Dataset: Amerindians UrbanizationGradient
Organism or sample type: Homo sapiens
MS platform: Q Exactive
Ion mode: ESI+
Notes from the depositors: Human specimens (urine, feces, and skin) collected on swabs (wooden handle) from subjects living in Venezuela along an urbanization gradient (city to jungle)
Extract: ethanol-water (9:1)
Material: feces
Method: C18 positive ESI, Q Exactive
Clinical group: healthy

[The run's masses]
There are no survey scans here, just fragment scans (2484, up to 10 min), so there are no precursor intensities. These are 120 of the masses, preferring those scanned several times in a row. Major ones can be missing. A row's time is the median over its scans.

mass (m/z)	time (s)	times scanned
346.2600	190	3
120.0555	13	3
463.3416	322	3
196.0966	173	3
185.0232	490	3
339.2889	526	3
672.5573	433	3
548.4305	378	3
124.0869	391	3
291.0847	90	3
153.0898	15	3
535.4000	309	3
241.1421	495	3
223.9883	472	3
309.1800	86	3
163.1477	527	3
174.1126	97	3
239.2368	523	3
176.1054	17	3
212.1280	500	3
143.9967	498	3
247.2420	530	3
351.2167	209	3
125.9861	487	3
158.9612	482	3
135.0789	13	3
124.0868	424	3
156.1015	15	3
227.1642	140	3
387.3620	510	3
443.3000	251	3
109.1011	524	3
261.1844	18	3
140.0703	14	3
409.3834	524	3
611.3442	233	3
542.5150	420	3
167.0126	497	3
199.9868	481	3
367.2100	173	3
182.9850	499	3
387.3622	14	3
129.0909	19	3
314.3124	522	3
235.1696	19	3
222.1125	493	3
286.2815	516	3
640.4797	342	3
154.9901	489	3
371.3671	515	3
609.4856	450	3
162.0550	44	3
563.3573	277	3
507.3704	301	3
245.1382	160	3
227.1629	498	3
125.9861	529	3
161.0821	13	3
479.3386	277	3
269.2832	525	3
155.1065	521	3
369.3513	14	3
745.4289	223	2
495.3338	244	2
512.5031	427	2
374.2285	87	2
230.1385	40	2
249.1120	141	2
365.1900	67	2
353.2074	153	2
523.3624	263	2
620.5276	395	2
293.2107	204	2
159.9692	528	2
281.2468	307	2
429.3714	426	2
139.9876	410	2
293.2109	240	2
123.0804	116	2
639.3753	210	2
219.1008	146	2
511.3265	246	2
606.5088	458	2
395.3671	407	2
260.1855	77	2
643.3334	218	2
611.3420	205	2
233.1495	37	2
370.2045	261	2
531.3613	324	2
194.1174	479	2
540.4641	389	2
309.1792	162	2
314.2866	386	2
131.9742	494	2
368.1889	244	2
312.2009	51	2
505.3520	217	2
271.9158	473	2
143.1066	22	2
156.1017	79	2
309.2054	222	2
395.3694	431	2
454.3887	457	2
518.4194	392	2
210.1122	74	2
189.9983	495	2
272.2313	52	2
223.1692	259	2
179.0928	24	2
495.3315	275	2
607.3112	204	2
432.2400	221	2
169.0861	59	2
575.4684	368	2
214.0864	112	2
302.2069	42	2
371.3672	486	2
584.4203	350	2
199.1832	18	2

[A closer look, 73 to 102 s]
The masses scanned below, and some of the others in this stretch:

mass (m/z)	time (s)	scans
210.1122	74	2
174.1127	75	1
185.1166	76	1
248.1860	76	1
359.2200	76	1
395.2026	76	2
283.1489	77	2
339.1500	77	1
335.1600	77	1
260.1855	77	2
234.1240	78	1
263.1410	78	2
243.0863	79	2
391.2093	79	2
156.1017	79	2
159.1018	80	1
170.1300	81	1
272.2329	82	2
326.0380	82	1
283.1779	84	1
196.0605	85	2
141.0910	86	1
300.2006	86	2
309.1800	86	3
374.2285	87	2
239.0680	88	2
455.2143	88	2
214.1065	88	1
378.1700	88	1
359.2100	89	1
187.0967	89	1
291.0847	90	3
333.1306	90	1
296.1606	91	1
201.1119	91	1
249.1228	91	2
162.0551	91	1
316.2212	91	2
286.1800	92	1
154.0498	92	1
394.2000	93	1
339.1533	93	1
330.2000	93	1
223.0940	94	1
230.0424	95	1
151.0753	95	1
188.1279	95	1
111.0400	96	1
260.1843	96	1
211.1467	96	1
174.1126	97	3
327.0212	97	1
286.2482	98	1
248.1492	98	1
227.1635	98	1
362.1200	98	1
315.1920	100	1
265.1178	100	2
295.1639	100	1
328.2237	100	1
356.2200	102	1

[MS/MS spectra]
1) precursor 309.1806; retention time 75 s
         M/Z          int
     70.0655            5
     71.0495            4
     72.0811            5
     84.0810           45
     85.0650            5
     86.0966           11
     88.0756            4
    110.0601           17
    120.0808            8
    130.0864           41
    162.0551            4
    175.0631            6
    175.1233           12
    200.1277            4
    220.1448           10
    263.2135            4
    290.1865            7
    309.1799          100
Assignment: Best ion formula, uncertain: C16H25N2O4+.
Assigned peaks:
- 70.0655: C4H8N+
- 71.0495: C4H7O+
- 72.0811: C4H10N+
- 84.0810: C5H10N+
- 85.0650: C5H9O+
- 86.0966: C5H12N+
- 88.0756: C4H10NO+
- 110.0601: C6H8NO+
- 120.0808: C8H10N+
- 130.0864: C6H12NO2+
- 162.0551: C9H8NO2+
- 175.0631: C10H9NO2+•
- 175.1233: C11H15N2+
- 200.1277: C10H18NO3+
- 220.1448: C14H20O2+•
- 309.1799: precursor

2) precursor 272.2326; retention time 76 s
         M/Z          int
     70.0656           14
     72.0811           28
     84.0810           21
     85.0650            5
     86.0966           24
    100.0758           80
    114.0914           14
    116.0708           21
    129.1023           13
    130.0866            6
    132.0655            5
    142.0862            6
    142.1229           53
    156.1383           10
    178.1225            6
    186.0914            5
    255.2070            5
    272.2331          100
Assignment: Ion C14H30N3O2+, likely [M+H]+ of C14H29N3O2; structure open.
Assigned peaks:
- 70.0656: C4H8N+
- 72.0811: C4H10N+
- 84.0810: C5H10N+
- 85.0650: C5H9O+
- 86.0966: C5H12N+
- 100.0758: C5H10NO+
- 114.0914: C6H12NO+
- 116.0708: C5H10NO2+
- 129.1023: C6H13N2O+
- 130.0866: C6H12NO2+
- 142.0862: C7H12NO2+
- 142.1229: C8H16NO+
- 156.1383: C9H18NO+
- 255.2070: C14H27N2O2+
- 272.2331: precursor

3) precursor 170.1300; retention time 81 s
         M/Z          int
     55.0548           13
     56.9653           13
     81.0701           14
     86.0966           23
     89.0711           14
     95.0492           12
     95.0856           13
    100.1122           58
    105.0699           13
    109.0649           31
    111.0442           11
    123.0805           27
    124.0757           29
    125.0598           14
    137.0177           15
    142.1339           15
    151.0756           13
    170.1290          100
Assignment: Ion C8H16N3O+, likely [M+H]+ of C8H15N3O; structure open.
Assigned peaks:
- 55.0548: C4H7+
- 81.0701: C6H9+
- 86.0966: C5H12N+
- 89.0711: C3H9N2O+
- 95.0492: C6H7O+
- 95.0856: C7H11+
- 100.1122: C6H14N+
- 109.0649: C7H9O+
- 124.0757: C7H10NO+
- 142.1339: C7H16N3+
- 170.1290: precursor

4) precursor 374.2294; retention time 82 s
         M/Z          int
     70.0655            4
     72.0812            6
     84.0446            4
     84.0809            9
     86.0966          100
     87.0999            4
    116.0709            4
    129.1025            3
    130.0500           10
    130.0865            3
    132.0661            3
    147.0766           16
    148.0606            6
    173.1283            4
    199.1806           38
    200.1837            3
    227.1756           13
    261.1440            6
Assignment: Tentatively Ile-Ile-Glu, CCC(C)C(N)C(=O)NC(C(=O)NC(CCC(=O)O)C(=O)O)C(C)CC or a related isomer (C17H31N3O6, [M+H]+).
Ranked candidates for C17H31N3O6 [M+H]+:
- 0.16 Ile-Ile-Glu, CCC(C)C(N)C(=O)NC(C(=O)NC(CCC(=O)O)C(=O)O)C(C)CC
- 0.10 Leu-Leu-Glu, CC(C)CC(N)C(=O)NC(CC(C)C)C(=O)NC(CCC(=O)O)C(=O)O
- 0.07 Ile-Leu-Glu, CCC(C)C(N)C(=O)NC(CC(C)C)C(=O)NC(CCC(=O)O)C(=O)O
- 0.05 Leu-Ile-Glu, CCC(C)C(NC(=O)C(N)CC(C)C)C(=O)NC(CCC(=O)O)C(=O)O
- 0.62 not listed
Assigned peaks:
- 70.0655: C4H8N+
- 72.0812: C4H10N+
- 84.0809: C5H10N+
- 86.0966: C5H12N+
- 130.0500: C5H8NO3+
- 147.0766: C5H11N2O3+
- 148.0606: C5H10NO4+
- 199.1806: C11H23N2O+
- 227.1756: C12H23N2O2+
- 261.1440: C11H21N2O5+

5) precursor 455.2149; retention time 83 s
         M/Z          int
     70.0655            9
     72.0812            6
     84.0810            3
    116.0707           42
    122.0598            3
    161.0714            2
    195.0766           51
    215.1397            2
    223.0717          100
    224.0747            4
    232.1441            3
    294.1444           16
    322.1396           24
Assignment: By mass alone: 116.0707 C5H10NO2+, 72.0812 C4H10N+, 70.0655 C4H8N+.

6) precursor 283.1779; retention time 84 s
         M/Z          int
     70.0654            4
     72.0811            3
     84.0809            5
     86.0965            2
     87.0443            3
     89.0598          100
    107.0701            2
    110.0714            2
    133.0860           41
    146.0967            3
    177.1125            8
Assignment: By mass alone: 89.0598 C4H9O2+, 84.0809 C5H10N+.

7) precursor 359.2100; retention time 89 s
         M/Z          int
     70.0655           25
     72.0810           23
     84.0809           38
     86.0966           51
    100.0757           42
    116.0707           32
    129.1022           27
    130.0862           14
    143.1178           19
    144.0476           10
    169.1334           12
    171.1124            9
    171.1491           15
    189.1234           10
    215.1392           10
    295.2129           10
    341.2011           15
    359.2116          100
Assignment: Best ion formula, uncertain: C16H31N4O3S+.
Assigned peaks:
- 70.0655: C4H8N+
- 72.0810: C4H10N+
- 84.0809: C5H10N+
- 86.0966: C5H12N+
- 100.0757: C5H10NO+
- 116.0707: C5H10NO2+
- 129.1022: C6H13N2O+
- 130.0862: C6H12NO2+
- 143.1178: C7H15N2O+
- 144.0476: C6H10NOS+
- 169.1334: C9H17N2O+
- 171.1124: C8H15N2O2+
- 171.1491: C9H19N2O+
- 189.1234: C8H17N2O3+
- 215.1392: C10H19N2O3+
- 295.2129: C15H27N4O2+
- 341.2011: C16H29N4O2S+
- 359.2116: precursor

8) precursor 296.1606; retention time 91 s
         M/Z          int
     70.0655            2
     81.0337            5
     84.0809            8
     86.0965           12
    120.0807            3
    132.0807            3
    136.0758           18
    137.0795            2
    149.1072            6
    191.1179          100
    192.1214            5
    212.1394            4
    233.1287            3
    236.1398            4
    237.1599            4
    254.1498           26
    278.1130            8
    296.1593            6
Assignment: Best ion formula, uncertain: C14H22N3O4+.
Assigned peaks:
- 81.0337: C5H5O+
- 84.0809: C5H10N+
- 86.0965: C5H12N+
- 136.0758: C8H10NO+
- 149.1072: C9H13N2+
- 191.1179: C11H15N2O+
- 236.1398: C12H18N3O2+
- 254.1498: C12H20N3O3+
- 296.1593: precursor

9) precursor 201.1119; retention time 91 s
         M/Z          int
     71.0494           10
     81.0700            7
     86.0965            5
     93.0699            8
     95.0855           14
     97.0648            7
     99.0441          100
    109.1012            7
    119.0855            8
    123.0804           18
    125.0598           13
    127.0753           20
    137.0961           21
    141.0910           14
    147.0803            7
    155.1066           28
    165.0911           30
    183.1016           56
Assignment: The ion is C10H17O4+.
Assigned peaks:
- 71.0494: C4H7O+
- 81.0700: C6H9+
- 93.0699: C7H9+
- 95.0855: C7H11+
- 97.0648: C6H9O+
- 99.0441: C5H7O2+
- 109.1012: C8H13+
- 119.0855: C9H11+
- 123.0804: C8H11O+
- 125.0598: C7H9O2+
- 127.0753: C7H11O2+
- 137.0961: C9H13O+
- 141.0910: C8H13O2+
- 147.0803: C10H11O+
- 155.1066: C9H15O2+
- 165.0911: C10H13O2+
- 183.1016: C10H15O3+

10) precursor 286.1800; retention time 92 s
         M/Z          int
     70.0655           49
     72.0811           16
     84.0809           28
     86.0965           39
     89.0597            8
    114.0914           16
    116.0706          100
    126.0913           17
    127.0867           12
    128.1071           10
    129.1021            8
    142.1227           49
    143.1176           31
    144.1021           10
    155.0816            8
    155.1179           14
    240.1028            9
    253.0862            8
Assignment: Best ion formula, uncertain: C18H24NO2+. This scan alone may not settle the call.
Assigned peaks:
- 70.0655: C4H8N+
- 72.0811: C4H10N+
- 84.0809: C5H10N+
- 86.0965: C5H12N+
- 114.0914: C6H12NO+
- 116.0706: C5H10NO2+
- 126.0913: C7H12NO+
- 128.1071: C7H14NO+
- 142.1227: C8H16NO+
- 144.1021: C7H14NO2+

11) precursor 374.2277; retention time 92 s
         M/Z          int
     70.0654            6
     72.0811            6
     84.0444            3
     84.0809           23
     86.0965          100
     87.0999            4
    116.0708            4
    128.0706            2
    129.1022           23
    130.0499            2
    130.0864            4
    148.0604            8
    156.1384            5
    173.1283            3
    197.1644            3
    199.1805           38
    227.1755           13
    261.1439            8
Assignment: Tentatively Ile-Ile-Glu, CCC(C)C(N)C(=O)NC(C(=O)NC(CCC(=O)O)C(=O)O)C(C)CC or a related isomer (C17H31N3O6, [M+H]+).
Ranked candidates for C17H31N3O6 [M+H]+:
- 0.16 Ile-Ile-Glu, CCC(C)C(N)C(=O)NC(C(=O)NC(CCC(=O)O)C(=O)O)C(C)CC
- 0.10 Leu-Leu-Glu, CC(C)CC(N)C(=O)NC(CC(C)C)C(=O)NC(CCC(=O)O)C(=O)O
- 0.07 Ile-Leu-Glu, CCC(C)C(N)C(=O)NC(CC(C)C)C(=O)NC(CCC(=O)O)C(=O)O
- 0.05 Leu-Ile-Glu, CCC(C)C(NC(=O)C(N)CC(C)C)C(=O)NC(CCC(=O)O)C(=O)O
- 0.62 not listed
Assigned peaks:
- 70.0654: C4H8N+
- 72.0811: C4H10N+
- 84.0809: C5H10N+
- 86.0965: C5H12N+
- 129.1022: C6H13N2O+
- 130.0864: C6H12NO2+
- 148.0604: C5H10NO4+
- 156.1384: C9H18NO+
- 199.1805: C11H23N2O+
- 227.1755: C12H23N2O2+
- 261.1439: C11H21N2O5+

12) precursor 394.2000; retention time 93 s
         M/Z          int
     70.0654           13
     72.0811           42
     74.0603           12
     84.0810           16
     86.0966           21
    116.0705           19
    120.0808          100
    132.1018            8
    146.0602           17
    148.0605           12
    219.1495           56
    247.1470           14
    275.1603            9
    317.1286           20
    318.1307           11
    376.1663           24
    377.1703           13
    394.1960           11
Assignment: By mass alone: 120.0808 C8H10N+, 116.0705 C5H10NO2+, 86.0966 C5H12N+, 84.0810 C5H10N+, 74.0603 C3H8NO+, 72.0811 C4H10N+, 70.0654 C4H8N+.

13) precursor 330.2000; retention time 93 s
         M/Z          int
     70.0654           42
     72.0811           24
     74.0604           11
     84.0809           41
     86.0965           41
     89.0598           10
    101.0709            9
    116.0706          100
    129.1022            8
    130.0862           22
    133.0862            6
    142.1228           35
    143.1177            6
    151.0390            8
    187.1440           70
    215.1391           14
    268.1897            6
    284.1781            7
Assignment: Ion C15H28N3O5+, likely [M+H]+ of C15H27N3O5; structure open. Likely class: Carboxylic acids and derivatives.
Ranked candidates for C15H27N3O5 [M+H]+:
- 0.17 Thr-Ile-Pro, CCC(C)C(NC(=O)C(N)C(C)O)C(=O)N1CCCC1C(=O)O
- 0.09 Thr-Leu-Pro, CC(C)CC(NC(=O)C(N)C(C)O)C(=O)N1CCCC1C(=O)O
- 0.74 not listed
Assigned peaks:
- 70.0654: C4H8N+
- 72.0811: C4H10N+
- 74.0604: C3H8NO+
- 84.0809: C5H10N+
- 86.0965: C5H12N+
- 89.0598: C4H9O2+
- 101.0709: C4H9N2O+
- 116.0706: C5H10NO2+
- 129.1022: C6H13N2O+
- 130.0862: C6H12NO2+
- 142.1228: C8H16NO+
- 143.1177: C7H15N2O+
- 151.0390: C8H7O3+
- 187.1440: C9H19N2O2+
- 215.1391: C10H19N2O3+

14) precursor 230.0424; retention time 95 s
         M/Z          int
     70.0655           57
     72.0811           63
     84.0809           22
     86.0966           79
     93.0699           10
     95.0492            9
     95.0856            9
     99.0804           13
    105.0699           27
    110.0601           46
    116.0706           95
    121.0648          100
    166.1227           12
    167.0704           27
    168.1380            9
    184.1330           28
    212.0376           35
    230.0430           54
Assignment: Best ion formula, uncertain: C10H9NNaO4+. Another ion of the same compound would help confirm this.

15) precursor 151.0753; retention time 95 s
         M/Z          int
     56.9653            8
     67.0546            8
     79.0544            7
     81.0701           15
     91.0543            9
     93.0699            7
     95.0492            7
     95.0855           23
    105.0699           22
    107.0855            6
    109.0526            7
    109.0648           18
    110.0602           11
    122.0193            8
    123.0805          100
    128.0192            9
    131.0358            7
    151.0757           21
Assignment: The ion is C9H11O2+.
Ranked candidates for C9H12O3 [M+H-H2O]+:
- 0.12 4-(cyclopenten-1-yl)-4-oxobutanoic acid, O=C(O)CCC(=O)C1=CCCC1
- 0.08 3-(4-oxocyclohex-2-en-1-yl)propanoic acid, O=C(O)CCC1C=CC(=O)CC1
- 0.80 not listed
Assigned peaks:
- 67.0546: C5H7+
- 79.0544: C6H7+
- 81.0701: C6H9+
- 91.0543: C7H7+
- 93.0699: C7H9+
- 95.0492: C6H7O+
- 95.0855: C7H11+
- 105.0699: C8H9+
- 107.0855: C8H11+
- 109.0648: C7H9O+
- 123.0805: C8H11O+
- 151.0757: precursor

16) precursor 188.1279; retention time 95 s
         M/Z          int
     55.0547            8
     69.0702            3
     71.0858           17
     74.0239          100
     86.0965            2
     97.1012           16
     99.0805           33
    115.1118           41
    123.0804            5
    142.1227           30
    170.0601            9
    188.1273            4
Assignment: Likely 2-amino-4-oxononanoic acid, CCCCCC(=O)CC(N)C(=O)O (C9H17NO3, [M+H]+). Likely class: Carboxylic acids and derivatives.
Ranked candidates for C9H17NO3 [M+H]+:
- 0.70 2-amino-4-oxononanoic acid, CCCCCC(=O)CC(N)C(=O)O
- 0.30 not listed
Assigned peaks:
- 55.0547: C4H7+
- 71.0858: C5H11+
- 74.0239: C2H4NO2+
- 97.1012: C7H13+
- 99.0805: C6H11O+
- 115.1118: C7H15O+
- 123.0804: C8H11O+
- 142.1227: C8H16NO+
- 188.1273: precursor

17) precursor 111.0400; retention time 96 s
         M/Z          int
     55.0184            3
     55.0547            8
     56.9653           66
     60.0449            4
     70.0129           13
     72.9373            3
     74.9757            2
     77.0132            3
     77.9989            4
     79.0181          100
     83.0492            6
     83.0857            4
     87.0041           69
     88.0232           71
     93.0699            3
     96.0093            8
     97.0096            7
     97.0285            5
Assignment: Not annotated.

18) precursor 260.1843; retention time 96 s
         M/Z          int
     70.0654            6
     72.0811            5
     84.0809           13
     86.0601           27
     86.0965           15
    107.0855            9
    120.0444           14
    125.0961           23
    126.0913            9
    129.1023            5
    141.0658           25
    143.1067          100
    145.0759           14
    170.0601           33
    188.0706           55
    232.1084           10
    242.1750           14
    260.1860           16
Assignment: The ion is C13H26NO4+. This scan alone may not settle the call.
Assigned peaks:
- 70.0654: C4H8N+
- 72.0811: C4H10N+
- 84.0809: C5H10N+
- 86.0601: C4H8NO+
- 86.0965: C5H12N+
- 107.0855: C8H11+
- 120.0444: C7H6NO+
- 125.0961: C8H13O+
- 126.0913: C7H12NO+
- 143.1067: C8H15O2+
- 242.1750: C13H24NO3+
- 260.1860: precursor

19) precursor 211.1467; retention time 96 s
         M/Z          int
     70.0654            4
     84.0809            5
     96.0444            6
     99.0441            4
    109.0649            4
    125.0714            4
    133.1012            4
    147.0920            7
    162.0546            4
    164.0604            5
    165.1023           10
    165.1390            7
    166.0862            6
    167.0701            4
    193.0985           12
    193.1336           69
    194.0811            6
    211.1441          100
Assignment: Unknown.

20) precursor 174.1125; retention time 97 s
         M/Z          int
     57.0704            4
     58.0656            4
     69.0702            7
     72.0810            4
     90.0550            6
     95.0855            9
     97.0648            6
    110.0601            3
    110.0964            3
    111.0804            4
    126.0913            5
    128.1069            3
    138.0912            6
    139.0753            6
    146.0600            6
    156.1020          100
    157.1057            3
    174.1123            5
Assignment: Ion C8H16NO3+, likely [M+H]+ of C8H15NO3; structure open.
Assigned peaks:
- 69.0702: C5H9+
- 90.0550: C3H8NO2+
- 95.0855: C7H11+
- 97.0648: C6H9O+
- 126.0913: C7H12NO+
- 138.0912: C8H12NO+
- 139.0753: C8H11O2+
- 156.1020: C8H14NO2+
- 174.1123: precursor

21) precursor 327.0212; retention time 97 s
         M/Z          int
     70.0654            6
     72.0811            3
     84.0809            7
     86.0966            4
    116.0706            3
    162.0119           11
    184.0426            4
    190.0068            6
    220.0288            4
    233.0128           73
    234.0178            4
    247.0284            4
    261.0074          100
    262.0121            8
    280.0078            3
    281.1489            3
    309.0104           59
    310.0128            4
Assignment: Tentatively Hirudonucleodisulfide b, CSc1c(C(O)CO)sc2nc3[nH]c(=O)[nH]c(=O)c3nc12 (C11H10N4O4S2, [M+H]+). Likely class: Pteridines and derivatives.
Ranked candidates for C11H10N4O4S2 [M+H]+:
- 0.67 Hirudonucleodisulfide b, CSc1c(C(O)CO)sc2nc3[nH]c(=O)[nH]c(=O)c3nc12
- 0.33 not listed
Assigned peaks:
- 162.0119: C7H4N3S+
- 184.0426: C8H10NO2S+
- 233.0128: C9H5N4O2S+
- 247.0284: C10H7N4O2S+
- 309.0104: C11H9N4O3S2+

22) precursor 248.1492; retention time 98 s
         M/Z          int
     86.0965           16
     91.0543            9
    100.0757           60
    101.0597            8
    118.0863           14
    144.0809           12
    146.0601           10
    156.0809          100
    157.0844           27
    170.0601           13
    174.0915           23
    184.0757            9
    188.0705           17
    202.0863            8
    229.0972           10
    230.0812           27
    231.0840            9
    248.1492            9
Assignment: Best ion formula, uncertain: C11H22NO5+.

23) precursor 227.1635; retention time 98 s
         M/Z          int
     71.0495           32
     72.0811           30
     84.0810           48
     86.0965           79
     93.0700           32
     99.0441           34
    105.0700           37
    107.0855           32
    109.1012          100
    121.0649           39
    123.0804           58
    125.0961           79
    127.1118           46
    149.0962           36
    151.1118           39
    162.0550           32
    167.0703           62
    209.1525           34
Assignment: Mass differences fit H2O to 209.1525. By mass alone: 109.1012 C8H13+, 107.0855 C8H11+, 93.0700 C7H9+.

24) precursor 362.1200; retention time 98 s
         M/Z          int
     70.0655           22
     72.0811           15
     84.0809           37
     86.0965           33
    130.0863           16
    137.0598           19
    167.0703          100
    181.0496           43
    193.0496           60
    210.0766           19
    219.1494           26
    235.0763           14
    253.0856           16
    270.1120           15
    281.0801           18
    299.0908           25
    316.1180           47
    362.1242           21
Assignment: By mass alone: 86.0965 C5H12N+, 84.0809 C5H10N+, 72.0811 C4H10N+, 70.0655 C4H8N+. Tentative formulas, best first: C11H25NO10P+, score 0.24.

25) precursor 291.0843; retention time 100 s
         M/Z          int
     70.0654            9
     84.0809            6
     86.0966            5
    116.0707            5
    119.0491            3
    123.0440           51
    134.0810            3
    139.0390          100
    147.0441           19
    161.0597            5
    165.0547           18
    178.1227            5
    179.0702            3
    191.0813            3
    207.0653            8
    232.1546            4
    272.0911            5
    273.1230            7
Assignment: Formula C15H14O6, ion [M+H]+. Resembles epicatechin (Oc1cc(O)c2c(c1)OC(c1ccc(O)c(O)c1)C(O)C2) but not peak for peak; possibly an isomer. Alternative with the same formula: 3`,4,4`,5,7-Pentahydroxyflavan (Oc1cc(O)c2c(c1)OC(c1ccc(O)c(O)c1)CC2O).
Assigned peaks:
- 119.0491: C8H7O+
- 123.0440: C7H7O2+
- 139.0390: C7H7O3+
- 147.0441: C9H7O2+
- 161.0597: C10H9O2+
- 165.0547: C9H9O3+
- 179.0702: C10H11O3+
- 207.0653: C11H11O4+

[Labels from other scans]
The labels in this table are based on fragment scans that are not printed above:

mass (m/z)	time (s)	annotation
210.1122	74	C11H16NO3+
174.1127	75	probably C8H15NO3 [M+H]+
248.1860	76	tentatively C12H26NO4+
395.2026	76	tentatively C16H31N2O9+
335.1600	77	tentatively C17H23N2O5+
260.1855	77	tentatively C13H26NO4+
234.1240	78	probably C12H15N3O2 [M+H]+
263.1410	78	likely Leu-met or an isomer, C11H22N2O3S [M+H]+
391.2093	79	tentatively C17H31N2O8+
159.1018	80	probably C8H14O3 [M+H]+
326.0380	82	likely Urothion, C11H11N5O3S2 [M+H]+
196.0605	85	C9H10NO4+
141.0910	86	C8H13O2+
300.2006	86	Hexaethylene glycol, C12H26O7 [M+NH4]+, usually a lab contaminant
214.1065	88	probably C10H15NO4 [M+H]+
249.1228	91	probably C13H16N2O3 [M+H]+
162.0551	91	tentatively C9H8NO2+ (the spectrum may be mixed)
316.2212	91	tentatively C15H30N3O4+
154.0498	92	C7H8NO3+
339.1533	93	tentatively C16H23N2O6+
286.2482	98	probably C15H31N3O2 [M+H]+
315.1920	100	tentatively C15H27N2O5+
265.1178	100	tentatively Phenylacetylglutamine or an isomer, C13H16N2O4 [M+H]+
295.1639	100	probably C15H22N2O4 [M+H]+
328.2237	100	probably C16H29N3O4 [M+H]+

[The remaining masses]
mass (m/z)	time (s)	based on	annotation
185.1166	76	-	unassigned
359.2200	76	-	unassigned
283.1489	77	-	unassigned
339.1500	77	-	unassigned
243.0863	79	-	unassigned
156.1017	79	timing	probably [M+H-H2O]+ of the molecule that gives 174.1127 (C8H15NO3)
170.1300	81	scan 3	probably C8H15N3O [M+H]+
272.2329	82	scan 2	probably C14H29N3O2 [M+H]+
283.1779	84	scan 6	unassigned
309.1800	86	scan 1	tentatively C16H25N2O4+
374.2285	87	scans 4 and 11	tentatively Ile-Ile-Glu or an isomer, C17H31N3O6 [M+H]+
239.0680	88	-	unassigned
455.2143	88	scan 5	unassigned
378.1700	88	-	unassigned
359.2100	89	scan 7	tentatively C16H31N4O3S+
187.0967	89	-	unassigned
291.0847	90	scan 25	tentatively epicatechin or an isomer, C15H14O6 [M+H]+
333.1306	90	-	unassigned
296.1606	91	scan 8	tentatively C14H22N3O4+
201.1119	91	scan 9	C10H17O4+
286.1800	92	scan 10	tentatively C18H24NO2+
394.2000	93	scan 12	unassigned
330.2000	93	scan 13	probably C15H27N3O5 [M+H]+
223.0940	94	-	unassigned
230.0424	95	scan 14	tentatively C10H9NNaO4+
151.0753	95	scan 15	C9H11O2+
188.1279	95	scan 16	likely 2-amino-4-oxononanoic acid, C9H17NO3 [M+H]+
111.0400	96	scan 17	unassigned
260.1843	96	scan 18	probably C13H26NO4+
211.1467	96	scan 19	unassigned
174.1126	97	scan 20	probably C8H15NO3 [M+H]+
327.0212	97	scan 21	tentatively Hirudonucleodisulfide b, C11H10N4O4S2 [M+H]+
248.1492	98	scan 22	tentatively C11H22NO5+
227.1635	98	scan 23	unassigned
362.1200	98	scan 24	unassigned
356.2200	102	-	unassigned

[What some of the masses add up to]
- At 75 s, 2 masses probably come from one molecule, C8H15NO3: 174.1127 [M+H]+ and 156.1017 [M+H-H2O]+.